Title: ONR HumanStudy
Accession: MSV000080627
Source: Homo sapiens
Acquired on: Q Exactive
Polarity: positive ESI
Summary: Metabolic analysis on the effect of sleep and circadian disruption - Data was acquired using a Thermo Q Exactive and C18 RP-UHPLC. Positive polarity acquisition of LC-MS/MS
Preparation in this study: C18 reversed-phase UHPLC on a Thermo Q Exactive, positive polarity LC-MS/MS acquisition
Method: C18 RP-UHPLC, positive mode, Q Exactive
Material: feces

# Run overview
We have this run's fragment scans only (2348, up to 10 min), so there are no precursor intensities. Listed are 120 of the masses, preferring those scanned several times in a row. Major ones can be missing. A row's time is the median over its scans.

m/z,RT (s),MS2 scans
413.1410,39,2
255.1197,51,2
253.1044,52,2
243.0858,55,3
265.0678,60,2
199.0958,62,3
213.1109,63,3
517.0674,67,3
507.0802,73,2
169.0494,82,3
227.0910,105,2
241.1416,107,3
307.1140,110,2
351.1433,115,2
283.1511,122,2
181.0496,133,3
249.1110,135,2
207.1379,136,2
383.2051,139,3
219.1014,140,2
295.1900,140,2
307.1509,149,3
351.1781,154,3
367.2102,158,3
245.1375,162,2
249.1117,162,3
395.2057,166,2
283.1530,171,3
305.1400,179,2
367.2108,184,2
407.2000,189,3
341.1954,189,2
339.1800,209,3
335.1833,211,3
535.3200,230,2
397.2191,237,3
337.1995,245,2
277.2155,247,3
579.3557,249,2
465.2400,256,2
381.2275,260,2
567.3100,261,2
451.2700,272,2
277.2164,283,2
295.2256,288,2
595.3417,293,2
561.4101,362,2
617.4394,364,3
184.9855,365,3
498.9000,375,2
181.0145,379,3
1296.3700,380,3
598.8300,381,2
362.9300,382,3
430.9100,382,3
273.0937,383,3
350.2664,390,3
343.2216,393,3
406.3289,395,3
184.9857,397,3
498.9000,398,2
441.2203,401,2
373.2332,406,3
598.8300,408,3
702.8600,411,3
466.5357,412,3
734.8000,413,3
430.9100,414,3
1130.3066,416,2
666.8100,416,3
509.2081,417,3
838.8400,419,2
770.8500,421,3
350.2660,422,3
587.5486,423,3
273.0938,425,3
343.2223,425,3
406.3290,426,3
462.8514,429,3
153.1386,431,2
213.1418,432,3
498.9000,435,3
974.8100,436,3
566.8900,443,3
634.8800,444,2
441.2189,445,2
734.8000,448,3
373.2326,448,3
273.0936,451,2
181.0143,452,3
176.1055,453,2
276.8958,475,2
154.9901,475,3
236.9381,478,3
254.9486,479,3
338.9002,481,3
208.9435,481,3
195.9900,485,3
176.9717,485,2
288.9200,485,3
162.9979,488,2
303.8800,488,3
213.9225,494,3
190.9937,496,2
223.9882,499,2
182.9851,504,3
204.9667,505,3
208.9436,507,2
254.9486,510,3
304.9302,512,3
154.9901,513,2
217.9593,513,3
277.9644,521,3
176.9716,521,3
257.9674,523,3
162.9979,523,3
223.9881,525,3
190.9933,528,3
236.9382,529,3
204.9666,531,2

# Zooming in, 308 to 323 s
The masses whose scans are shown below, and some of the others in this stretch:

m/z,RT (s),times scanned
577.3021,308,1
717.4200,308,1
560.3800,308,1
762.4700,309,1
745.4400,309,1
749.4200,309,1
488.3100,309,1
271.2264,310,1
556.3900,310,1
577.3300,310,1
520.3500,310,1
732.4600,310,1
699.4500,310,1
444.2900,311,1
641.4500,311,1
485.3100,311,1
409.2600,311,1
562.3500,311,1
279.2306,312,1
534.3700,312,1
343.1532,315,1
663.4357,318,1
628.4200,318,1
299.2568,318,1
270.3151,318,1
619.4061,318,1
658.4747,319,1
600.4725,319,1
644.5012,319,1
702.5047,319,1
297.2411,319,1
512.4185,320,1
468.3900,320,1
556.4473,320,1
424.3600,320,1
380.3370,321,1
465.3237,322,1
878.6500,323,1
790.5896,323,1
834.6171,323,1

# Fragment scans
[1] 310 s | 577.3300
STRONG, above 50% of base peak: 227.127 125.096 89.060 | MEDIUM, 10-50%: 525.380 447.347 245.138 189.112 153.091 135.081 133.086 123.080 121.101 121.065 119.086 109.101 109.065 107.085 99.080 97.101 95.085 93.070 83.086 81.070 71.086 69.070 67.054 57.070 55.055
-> Small ions: 97.101 C7H13+, 89.060 C4H9O2+, 83.086 C6H11+, 71.086 C5H11+, 69.070 C5H9+, 67.054 C5H7+, 57.070 C4H9+, 55.055 C4H7+. Often a marker: 89.060 (polyethylene glycol unit); isomers are possible. No formula scored well. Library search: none.

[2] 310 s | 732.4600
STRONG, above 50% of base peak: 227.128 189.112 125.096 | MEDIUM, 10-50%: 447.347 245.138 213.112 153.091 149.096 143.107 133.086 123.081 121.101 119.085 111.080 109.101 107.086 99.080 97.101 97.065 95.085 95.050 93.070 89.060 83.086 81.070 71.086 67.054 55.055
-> Small ions: 97.101 C7H13+, 89.060 C4H9O2+, 83.086 C6H11+, 81.070 C6H9+, 71.086 C5H11+, 67.054 C5H7+, 55.055 C4H7+. Often a marker: 89.060 (polyethylene glycol unit); isomers are possible. No formula scored well. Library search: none.

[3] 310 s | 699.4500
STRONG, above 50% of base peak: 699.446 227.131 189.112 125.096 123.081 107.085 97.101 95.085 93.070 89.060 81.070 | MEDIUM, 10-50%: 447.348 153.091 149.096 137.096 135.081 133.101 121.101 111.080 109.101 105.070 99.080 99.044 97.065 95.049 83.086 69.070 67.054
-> Small ions: 133.101 C10H13+, 105.070 C8H9+, 97.101 C7H13+, 89.060 C4H9O2+, 83.086 C6H11+, 69.070 C5H9+, 67.054 C5H7+. Often a marker: 89.060 (polyethylene glycol unit); isomers are possible. No formula scored well. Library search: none.

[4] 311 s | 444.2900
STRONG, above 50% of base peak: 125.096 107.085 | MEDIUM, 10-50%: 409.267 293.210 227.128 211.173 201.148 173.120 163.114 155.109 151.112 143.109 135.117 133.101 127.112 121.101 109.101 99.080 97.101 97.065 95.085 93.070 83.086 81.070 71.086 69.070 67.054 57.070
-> C23H42NO7+; most likely C23H38O7 as [M+NH4]+. No structure assigned. Estimated probability 0.96.
Fragment ions:
  57.070 C4H9+
  67.054 C5H7+
  69.070 C5H9+
  71.086 C5H11+
  81.070 C6H9+
  83.086 C6H11+
  93.070 C7H9+
  95.085 C7H11+
  97.065 C6H9O+
  97.101 C7H13+
  99.080 C6H11O+
  107.085 C8H11+
  109.101 C8H13+
  127.112 C8H15O+
  133.101 C10H13+
  135.117 C10H15+
  151.112 C10H15O+
  201.148 C11H21O3+
  227.128 C12H19O4+
  293.210 C18H29O3+

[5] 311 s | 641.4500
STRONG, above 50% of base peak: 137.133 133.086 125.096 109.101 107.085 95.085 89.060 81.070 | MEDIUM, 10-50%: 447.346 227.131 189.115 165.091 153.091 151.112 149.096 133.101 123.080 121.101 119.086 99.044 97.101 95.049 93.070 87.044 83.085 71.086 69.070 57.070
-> Small ions: 137.133 C10H17+, 97.101 C7H13+, 89.060 C4H9O2+, 87.044 C4H7O2+, 83.085 C6H11+, 71.086 C5H11+, 69.070 C5H9+, 57.070 C4H9+. Often a marker: 89.060 (polyethylene glycol unit); isomers are possible. No formula scored well. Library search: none.

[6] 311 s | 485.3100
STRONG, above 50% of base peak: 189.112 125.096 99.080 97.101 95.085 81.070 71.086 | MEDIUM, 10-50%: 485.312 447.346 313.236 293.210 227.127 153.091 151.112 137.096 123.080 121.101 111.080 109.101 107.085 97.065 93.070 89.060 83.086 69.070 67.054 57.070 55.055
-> Tentative composition C26H45O8+. The call may need more than this one scan. Estimated probability 0.53.
Fragment ions:
  55.055 C4H7+
  57.070 C4H9+
  67.054 C5H7+
  69.070 C5H9+
  71.086 C5H11+
  81.070 C6H9+
  83.086 C6H11+
  89.060 C4H9O2+
  93.070 C7H9+
  95.085 C7H11+
  97.065 C6H9O+
  97.101 C7H13+
  99.080 C6H11O+
  107.085 C8H11+
  109.101 C8H13+
  111.080 C7H11O+
  137.096 C9H13O+
  151.112 C10H15O+
  153.091 C9H13O2+
  189.112 C9H17O4+
  227.127 C12H19O4+
  293.210 C18H29O3+
  313.236 C18H33O4+
  485.312 C26H45O8+ precursor

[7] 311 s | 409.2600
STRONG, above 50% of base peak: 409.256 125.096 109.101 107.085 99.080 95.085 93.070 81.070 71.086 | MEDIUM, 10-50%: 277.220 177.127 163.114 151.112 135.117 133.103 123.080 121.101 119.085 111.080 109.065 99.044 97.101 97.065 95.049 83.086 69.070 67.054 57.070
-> Losses from the precursor: C5H8O4 to 277.220. Small ions: 97.101 C7H13+, 83.086 C6H11+, 71.086 C5H11+, 69.070 C5H9+, 67.054 C5H7+, 57.070 C4H9+. Tentative formulas, best first: C20H41O6S+ 0.30; C23H37O6+ 0.19. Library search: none.

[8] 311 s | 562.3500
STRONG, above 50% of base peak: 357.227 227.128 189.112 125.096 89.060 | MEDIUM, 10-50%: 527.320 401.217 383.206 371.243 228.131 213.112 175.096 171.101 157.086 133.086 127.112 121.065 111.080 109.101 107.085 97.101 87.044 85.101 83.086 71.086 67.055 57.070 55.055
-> Tentative composition C26H54NNaO8P+. Another ion of the same compound would help confirm this. Estimated probability 0.81.
Fragment ions:
  55.055 C4H7+
  57.070 C4H9+
  67.055 C5H7+
  71.086 C5H11+
  83.086 C6H11+
  85.101 C6H13+
  87.044 C4H7O2+
  89.060 C4H9O2+
  97.101 C7H13+
  107.085 C8H11+
  109.101 C8H13+
  111.080 C7H11O+
  121.065 C8H9O+
  127.112 C8H15O+
  133.086 C6H13O3+
  157.086 C8H13O3+
  171.101 C9H15O3+
  175.096 C8H15O4+
  189.112 C9H17O4+
  213.112 C11H17O4+

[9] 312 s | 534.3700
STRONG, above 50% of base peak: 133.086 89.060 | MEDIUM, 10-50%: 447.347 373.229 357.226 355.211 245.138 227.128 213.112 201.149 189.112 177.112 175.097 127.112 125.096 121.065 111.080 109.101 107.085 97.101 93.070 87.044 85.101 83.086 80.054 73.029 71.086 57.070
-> Small ions: 97.101 C7H13+, 89.060 C4H9O2+, 87.044 C4H7O2+, 85.101 C6H13+, 83.086 C6H11+, 73.029 C3H5O2+, 71.086 C5H11+, 57.070 C4H9+. Often a marker: 89.060 (polyethylene glycol unit); isomers are possible. No formula scored well. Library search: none.

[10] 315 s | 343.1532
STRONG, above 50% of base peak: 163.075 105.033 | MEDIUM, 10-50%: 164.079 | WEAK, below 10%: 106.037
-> Tentatively Di(propylene glycol) dibenzoate, CC(COCC(C)OC(=O)c1ccccc1)OC(=O)c1ccccc1 (C20H22O5, [M+H]+). Estimated probability 0.61. Class: Benzene and substituted derivatives.
Possible structures for C20H22O5 [M+H]+ (probability):
  Di(propylene glycol) dibenzoate, CC(COCC(C)OC(=O)c1ccccc1)OC(=O)c1ccccc1: 0.61
  2-(2-benzoyloxypropoxy)propyl benzoate, CC(COC(=O)c1ccccc1)OCC(C)OC(=O)c1ccccc1: 0.11
  3-(3-benzoyloxypropoxy)propyl benzoate, O=C(OCCCOCCCOC(=O)c1ccccc1)c1ccccc1: 0.10
  2-(1-benzoyloxypropan-2-yloxy)propyl benzoate, CC(COC(=O)c1ccccc1)OC(C)COC(=O)c1ccccc1: 0.09
  other: 0.09
Fragment ions:
  105.033 C7H5O+
  163.075 C10H11O2+

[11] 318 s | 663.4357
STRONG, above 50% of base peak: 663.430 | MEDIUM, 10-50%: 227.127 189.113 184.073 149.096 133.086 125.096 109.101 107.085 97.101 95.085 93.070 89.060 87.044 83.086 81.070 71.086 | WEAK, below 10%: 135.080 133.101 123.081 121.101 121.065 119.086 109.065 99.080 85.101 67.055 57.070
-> Small ions: 119.086 C9H11+, 97.101 C7H13+, 89.060 C4H9O2+, 87.044 C4H7O2+, 85.101 C6H13+, 83.086 C6H11+, 71.086 C5H11+, 67.055 C5H7+, 57.070 C4H9+. Often a marker: 89.060 (polyethylene glycol unit); isomers are possible. No formula scored well. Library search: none.

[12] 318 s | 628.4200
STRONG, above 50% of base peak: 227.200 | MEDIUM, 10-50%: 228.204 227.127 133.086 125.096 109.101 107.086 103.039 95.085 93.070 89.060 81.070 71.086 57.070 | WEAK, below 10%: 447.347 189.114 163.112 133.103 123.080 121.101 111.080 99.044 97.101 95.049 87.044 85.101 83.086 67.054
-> Small ions: 103.039 C4H7O3+, 97.101 C7H13+, 89.060 C4H9O2+, 87.044 C4H7O2+, 85.101 C6H13+, 83.086 C6H11+, 71.086 C5H11+, 67.054 C5H7+, 57.070 C4H9+. Often a marker: 89.060 (polyethylene glycol unit); isomers are possible. No formula scored well. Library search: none.

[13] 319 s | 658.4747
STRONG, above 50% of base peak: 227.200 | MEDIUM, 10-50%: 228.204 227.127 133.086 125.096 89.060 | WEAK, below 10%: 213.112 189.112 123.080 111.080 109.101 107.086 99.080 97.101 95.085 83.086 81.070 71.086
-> [M+NH4]+ of C32H64O12; a weak lead is CCCCCCCCCCCC(=O)OCCOCCOCCOCCOCCOCCOCCOCCOCCOCCO or something close to it. Estimated probability 0.59. Class: Fatty Acyls. A better scan would help confirm this.
Fragment ions:
  71.086 C5H11+
  81.070 C6H9+
  83.086 C6H11+
  89.060 C4H9O2+
  95.085 C7H11+
  97.101 C7H13+
  99.080 C6H11O+
  107.086 C8H11+
  109.101 C8H13+
  111.080 C7H11O+
  133.086 C6H13O3+
  189.112 C9H17O4+
  213.112 C11H17O4+
  227.127 C12H19O4+
  227.200 C14H27O2+

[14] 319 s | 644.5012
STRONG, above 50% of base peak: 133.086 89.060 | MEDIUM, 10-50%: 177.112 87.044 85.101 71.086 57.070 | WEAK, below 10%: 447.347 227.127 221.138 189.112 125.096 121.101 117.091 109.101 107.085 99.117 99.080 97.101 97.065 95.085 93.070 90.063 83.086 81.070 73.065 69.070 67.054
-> Tentative composition C32H70NO11+. A better scan would help confirm this. Estimated probability 0.72.
Possible structures for C32H66O11 [M+NH4]+ (probability):
  CCCCCCCCCCCCOCCOCCOCCOCCOCCOCCOCCOCCOCCOCCO: 0.24
  CC(C)CC(C)CC(CC(C)C)OCCOCCOCCOCCOCCOCCOCCOCCOCCOCCO: 0.04
  CCCCCCCCCCC(C)OCCOCCOCCOCCOCCOCCOCCOCCOCCOCCO (in silico): 0.03
  other: 0.69
Fragment ions:
  57.070 C4H9+
  67.054 C5H7+
  69.070 C5H9+
  71.086 C5H11+
  73.065 C4H9O+
  81.070 C6H9+
  83.086 C6H11+
  85.101 C6H13+
  87.044 C4H7O2+
  89.060 C4H9O2+
  93.070 C7H9+
  95.085 C7H11+
  97.065 C6H9O+
  97.101 C7H13+
  99.080 C6H11O+
  99.117 C7H15+
  107.085 C8H11+
  109.101 C8H13+
  117.091 C6H13O2+
  133.086 C6H13O3+
  177.112 C8H17O4+
  189.112 C9H17O4+
  221.138 C10H21O5+
  227.127 C12H19O4+

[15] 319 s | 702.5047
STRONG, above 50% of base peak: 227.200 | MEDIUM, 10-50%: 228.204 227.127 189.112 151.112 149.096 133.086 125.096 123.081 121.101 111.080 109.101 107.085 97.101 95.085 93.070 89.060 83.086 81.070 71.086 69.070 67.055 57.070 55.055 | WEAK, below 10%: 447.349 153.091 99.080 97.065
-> Tentative composition C34H72NO13+. A better scan would help confirm this. Estimated probability 0.70.
Possible structures for C34H68O13 [M+NH4]+ (probability):
  CCCCCCCCCCCC(=O)OCCOCCOCCOCCOCCOCCOCCOCCOCCOCCOCCO: 0.47
  other: 0.53
Fragment ions:
  55.055 C4H7+
  57.070 C4H9+
  67.055 C5H7+
  69.070 C5H9+
  71.086 C5H11+
  81.070 C6H9+
  83.086 C6H11+
  89.060 C4H9O2+
  93.070 C7H9+
  95.085 C7H11+
  97.065 C6H9O+
  97.101 C7H13+
  99.080 C6H11O+
  107.085 C8H11+
  109.101 C8H13+
  111.080 C7H11O+
  133.086 C6H13O3+
  149.096 C10H13O+
  151.112 C10H15O+
  153.091 C9H13O2+
  189.112 C9H17O4+
  227.127 C12H19O4+
  227.200 C14H27O2+

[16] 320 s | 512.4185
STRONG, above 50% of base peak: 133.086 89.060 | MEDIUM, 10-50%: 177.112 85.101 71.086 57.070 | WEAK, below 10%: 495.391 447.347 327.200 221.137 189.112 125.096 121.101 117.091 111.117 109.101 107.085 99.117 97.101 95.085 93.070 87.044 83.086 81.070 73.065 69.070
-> [M+NH4]+ of C26H54O8; a weak lead is Dodecylheptaglycol, CCCCCCCCCCCCOCCOCCOCCOCCOCCOCCOCCO or something close to it. Estimated probability 0.52. Class: Organooxygen compounds.
Fragment ions:
  57.070 C4H9+
  69.070 C5H9+
  71.086 C5H11+
  73.065 C4H9O+
  81.070 C6H9+
  83.086 C6H11+
  85.101 C6H13+
  87.044 C4H7O2+
  89.060 C4H9O2+
  93.070 C7H9+
  95.085 C7H11+
  97.101 C7H13+
  99.117 C7H15+
  107.085 C8H11+
  109.101 C8H13+
  111.117 C8H15+
  117.091 C6H13O2+
  133.086 C6H13O3+
  177.112 C8H17O4+
  189.112 C9H17O4+
  221.137 C10H21O5+
  327.200 C14H31O8+
  495.391 C26H55O8+

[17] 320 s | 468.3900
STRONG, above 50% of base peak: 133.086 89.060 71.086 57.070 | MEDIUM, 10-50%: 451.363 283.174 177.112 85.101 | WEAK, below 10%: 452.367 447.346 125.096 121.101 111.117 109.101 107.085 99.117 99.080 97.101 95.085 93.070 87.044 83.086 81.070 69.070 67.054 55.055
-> [M+NH4]+ of C24H50O7; a weak lead is Hexaethylene glycol monododecyl ether, CCCCCCCCCCCCOCCOCCOCCOCCOCCOCCO or something close to it. Estimated probability 0.55. Class: Organooxygen compounds.
Fragment ions:
  55.055 C4H7+
  57.070 C4H9+
  67.054 C5H7+
  69.070 C5H9+
  71.086 C5H11+
  81.070 C6H9+
  83.086 C6H11+
  85.101 C6H13+
  87.044 C4H7O2+
  93.070 C7H9+
  95.085 C7H11+
  97.101 C7H13+
  99.080 C6H11O+
  99.117 C7H15+
  107.085 C8H11+
  109.101 C8H13+
  111.117 C8H15+
  283.174 C12H27O7+
  451.363 C24H51O7+

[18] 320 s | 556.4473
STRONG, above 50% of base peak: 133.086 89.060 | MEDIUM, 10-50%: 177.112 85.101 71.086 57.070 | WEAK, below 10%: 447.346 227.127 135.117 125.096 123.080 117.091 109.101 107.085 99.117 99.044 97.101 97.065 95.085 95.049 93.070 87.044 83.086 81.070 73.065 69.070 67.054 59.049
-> [M+NH4]+ of C28H58O9; probably Octaethylene glycol monododecyl ether, CCCCCCCCCCCCOCCOCCOCCOCCOCCOCCOCCOCCO or a near isomer. Estimated probability 0.72.
Fragment ions:
  57.070 C4H9+
  59.049 C3H7O+
  67.054 C5H7+
  69.070 C5H9+
  71.086 C5H11+
  73.065 C4H9O+
  81.070 C6H9+
  83.086 C6H11+
  85.101 C6H13+
  87.044 C4H7O2+
  89.060 C4H9O2+
  93.070 C7H9+
  95.049 C6H7O+
  95.085 C7H11+
  97.065 C6H9O+
  97.101 C7H13+
  99.044 C5H7O2+
  99.117 C7H15+
  107.085 C8H11+
  109.101 C8H13+
  117.091 C6H13O2+
  133.086 C6H13O3+
  135.117 C10H15+
  177.112 C8H17O4+
  227.127 C12H19O4+

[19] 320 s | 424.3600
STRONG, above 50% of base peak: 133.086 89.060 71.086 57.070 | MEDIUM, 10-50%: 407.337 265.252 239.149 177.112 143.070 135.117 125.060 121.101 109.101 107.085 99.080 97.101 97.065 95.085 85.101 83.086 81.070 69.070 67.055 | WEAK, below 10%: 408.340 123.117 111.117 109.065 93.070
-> [M+NH4]+ of C22H46O6; a weak lead is Laureth-5, CCCCCCCCCCCCOCCOCCOCCOCCOCCO or something close to it. Estimated probability 0.53.
Fragment ions:
  57.070 C4H9+
  67.055 C5H7+
  69.070 C5H9+
  71.086 C5H11+
  81.070 C6H9+
  83.086 C6H11+
  85.101 C6H13+
  93.070 C7H9+
  95.085 C7H11+
  97.065 C6H9O+
  97.101 C7H13+
  99.080 C6H11O+
  107.085 C8H11+
  109.065 C7H9O+
  109.101 C8H13+
  111.117 C8H15+
  123.117 C9H15+
  125.060 C7H9O2+
  135.117 C10H15+
  143.070 C7H11O3+
  239.149 C10H23O6+
  407.337 C22H47O6+

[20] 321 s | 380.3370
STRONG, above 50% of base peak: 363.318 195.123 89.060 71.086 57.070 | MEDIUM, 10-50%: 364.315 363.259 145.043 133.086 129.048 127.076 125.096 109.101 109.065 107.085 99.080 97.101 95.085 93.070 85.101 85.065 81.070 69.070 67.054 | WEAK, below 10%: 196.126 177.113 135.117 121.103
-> [M+NH4]+ of C20H42O5; a weak lead is 3,6,9,12-Tetraoxatetracosan-1-ol, CCCCCCCCCCCCOCCOCCOCCOCCO or something close to it. Estimated probability 0.52.
Fragment ions:
  57.070 C4H9+
  67.054 C5H7+
  69.070 C5H9+
  71.086 C5H11+
  81.070 C6H9+
  85.065 C5H9O+
  85.101 C6H13+
  93.070 C7H9+
  95.085 C7H11+
  97.101 C7H13+
  99.080 C6H11O+
  107.085 C8H11+
  109.065 C7H9O+
  109.101 C8H13+
  127.076 C7H11O2+
  135.117 C10H15+
  195.123 C8H19O5+

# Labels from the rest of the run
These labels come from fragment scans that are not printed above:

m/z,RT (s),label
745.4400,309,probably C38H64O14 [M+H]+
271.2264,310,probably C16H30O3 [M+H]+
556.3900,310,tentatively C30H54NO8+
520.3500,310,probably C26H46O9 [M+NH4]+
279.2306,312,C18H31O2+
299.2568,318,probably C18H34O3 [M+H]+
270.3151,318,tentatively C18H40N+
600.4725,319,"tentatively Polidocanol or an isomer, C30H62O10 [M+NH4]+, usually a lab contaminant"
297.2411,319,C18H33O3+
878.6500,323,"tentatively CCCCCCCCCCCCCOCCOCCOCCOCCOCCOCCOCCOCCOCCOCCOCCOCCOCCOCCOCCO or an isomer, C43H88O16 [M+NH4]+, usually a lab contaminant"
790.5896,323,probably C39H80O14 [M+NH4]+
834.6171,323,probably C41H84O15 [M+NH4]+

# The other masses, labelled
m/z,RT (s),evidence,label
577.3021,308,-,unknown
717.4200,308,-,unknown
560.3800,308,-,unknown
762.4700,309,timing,probably [M+NH4]+ of the molecule that gives 745.4400 (C38H64O14)
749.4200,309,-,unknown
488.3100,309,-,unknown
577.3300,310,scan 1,unknown
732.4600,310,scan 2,unknown
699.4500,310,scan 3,unknown
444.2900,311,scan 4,probably C23H38O7 [M+NH4]+
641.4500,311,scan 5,unknown
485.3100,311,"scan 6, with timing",probably [M+H-H2O]+ of the molecule that gives 520.3500 (C26H46O9)
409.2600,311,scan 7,unknown
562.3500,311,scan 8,tentatively C26H54NNaO8P+
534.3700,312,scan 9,unknown
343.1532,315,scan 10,"tentatively Di(propylene glycol) dibenzoate, C20H22O5 [M+H]+, usually a lab contaminant"
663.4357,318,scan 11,unknown
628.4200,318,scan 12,unknown
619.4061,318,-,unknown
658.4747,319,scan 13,"tentatively CCCCCCCCCCCC(=O)OCCOCCOCCOCCOCCOCCOCCOCCOCCOCCO or an isomer, C32H64O12 [M+NH4]+, usually a lab contaminant"
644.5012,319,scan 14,tentatively C32H70NO11+
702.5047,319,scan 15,tentatively C34H72NO13+
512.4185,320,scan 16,"tentatively Dodecylheptaglycol or an isomer, C26H54O8 [M+NH4]+, usually a lab contaminant"
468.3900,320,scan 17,"tentatively Hexaethylene glycol monododecyl ether or an isomer, C24H50O7 [M+NH4]+, usually a lab contaminant"
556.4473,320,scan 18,"likely Octaethylene glycol monododecyl ether or an isomer, C28H58O9 [M+NH4]+, usually a lab contaminant"
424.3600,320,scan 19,"tentatively Laureth-5 or an isomer, C22H46O6 [M+NH4]+, usually a lab contaminant"
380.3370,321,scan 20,"tentatively 3,6,9,12-Tetraoxatetracosan-1-ol or an isomer, C20H42O5 [M+NH4]+, usually a lab contaminant"
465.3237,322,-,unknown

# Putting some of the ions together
- At 309 s, 2 masses probably come from one molecule, C38H64O14: 745.4400 [M+H]+ and 762.4700 [M+NH4]+.
- At 310 s, 2 masses probably come from one molecule, C26H46O9: 520.3500 [M+NH4]+ and 485.3100 [M+H-H2O]+.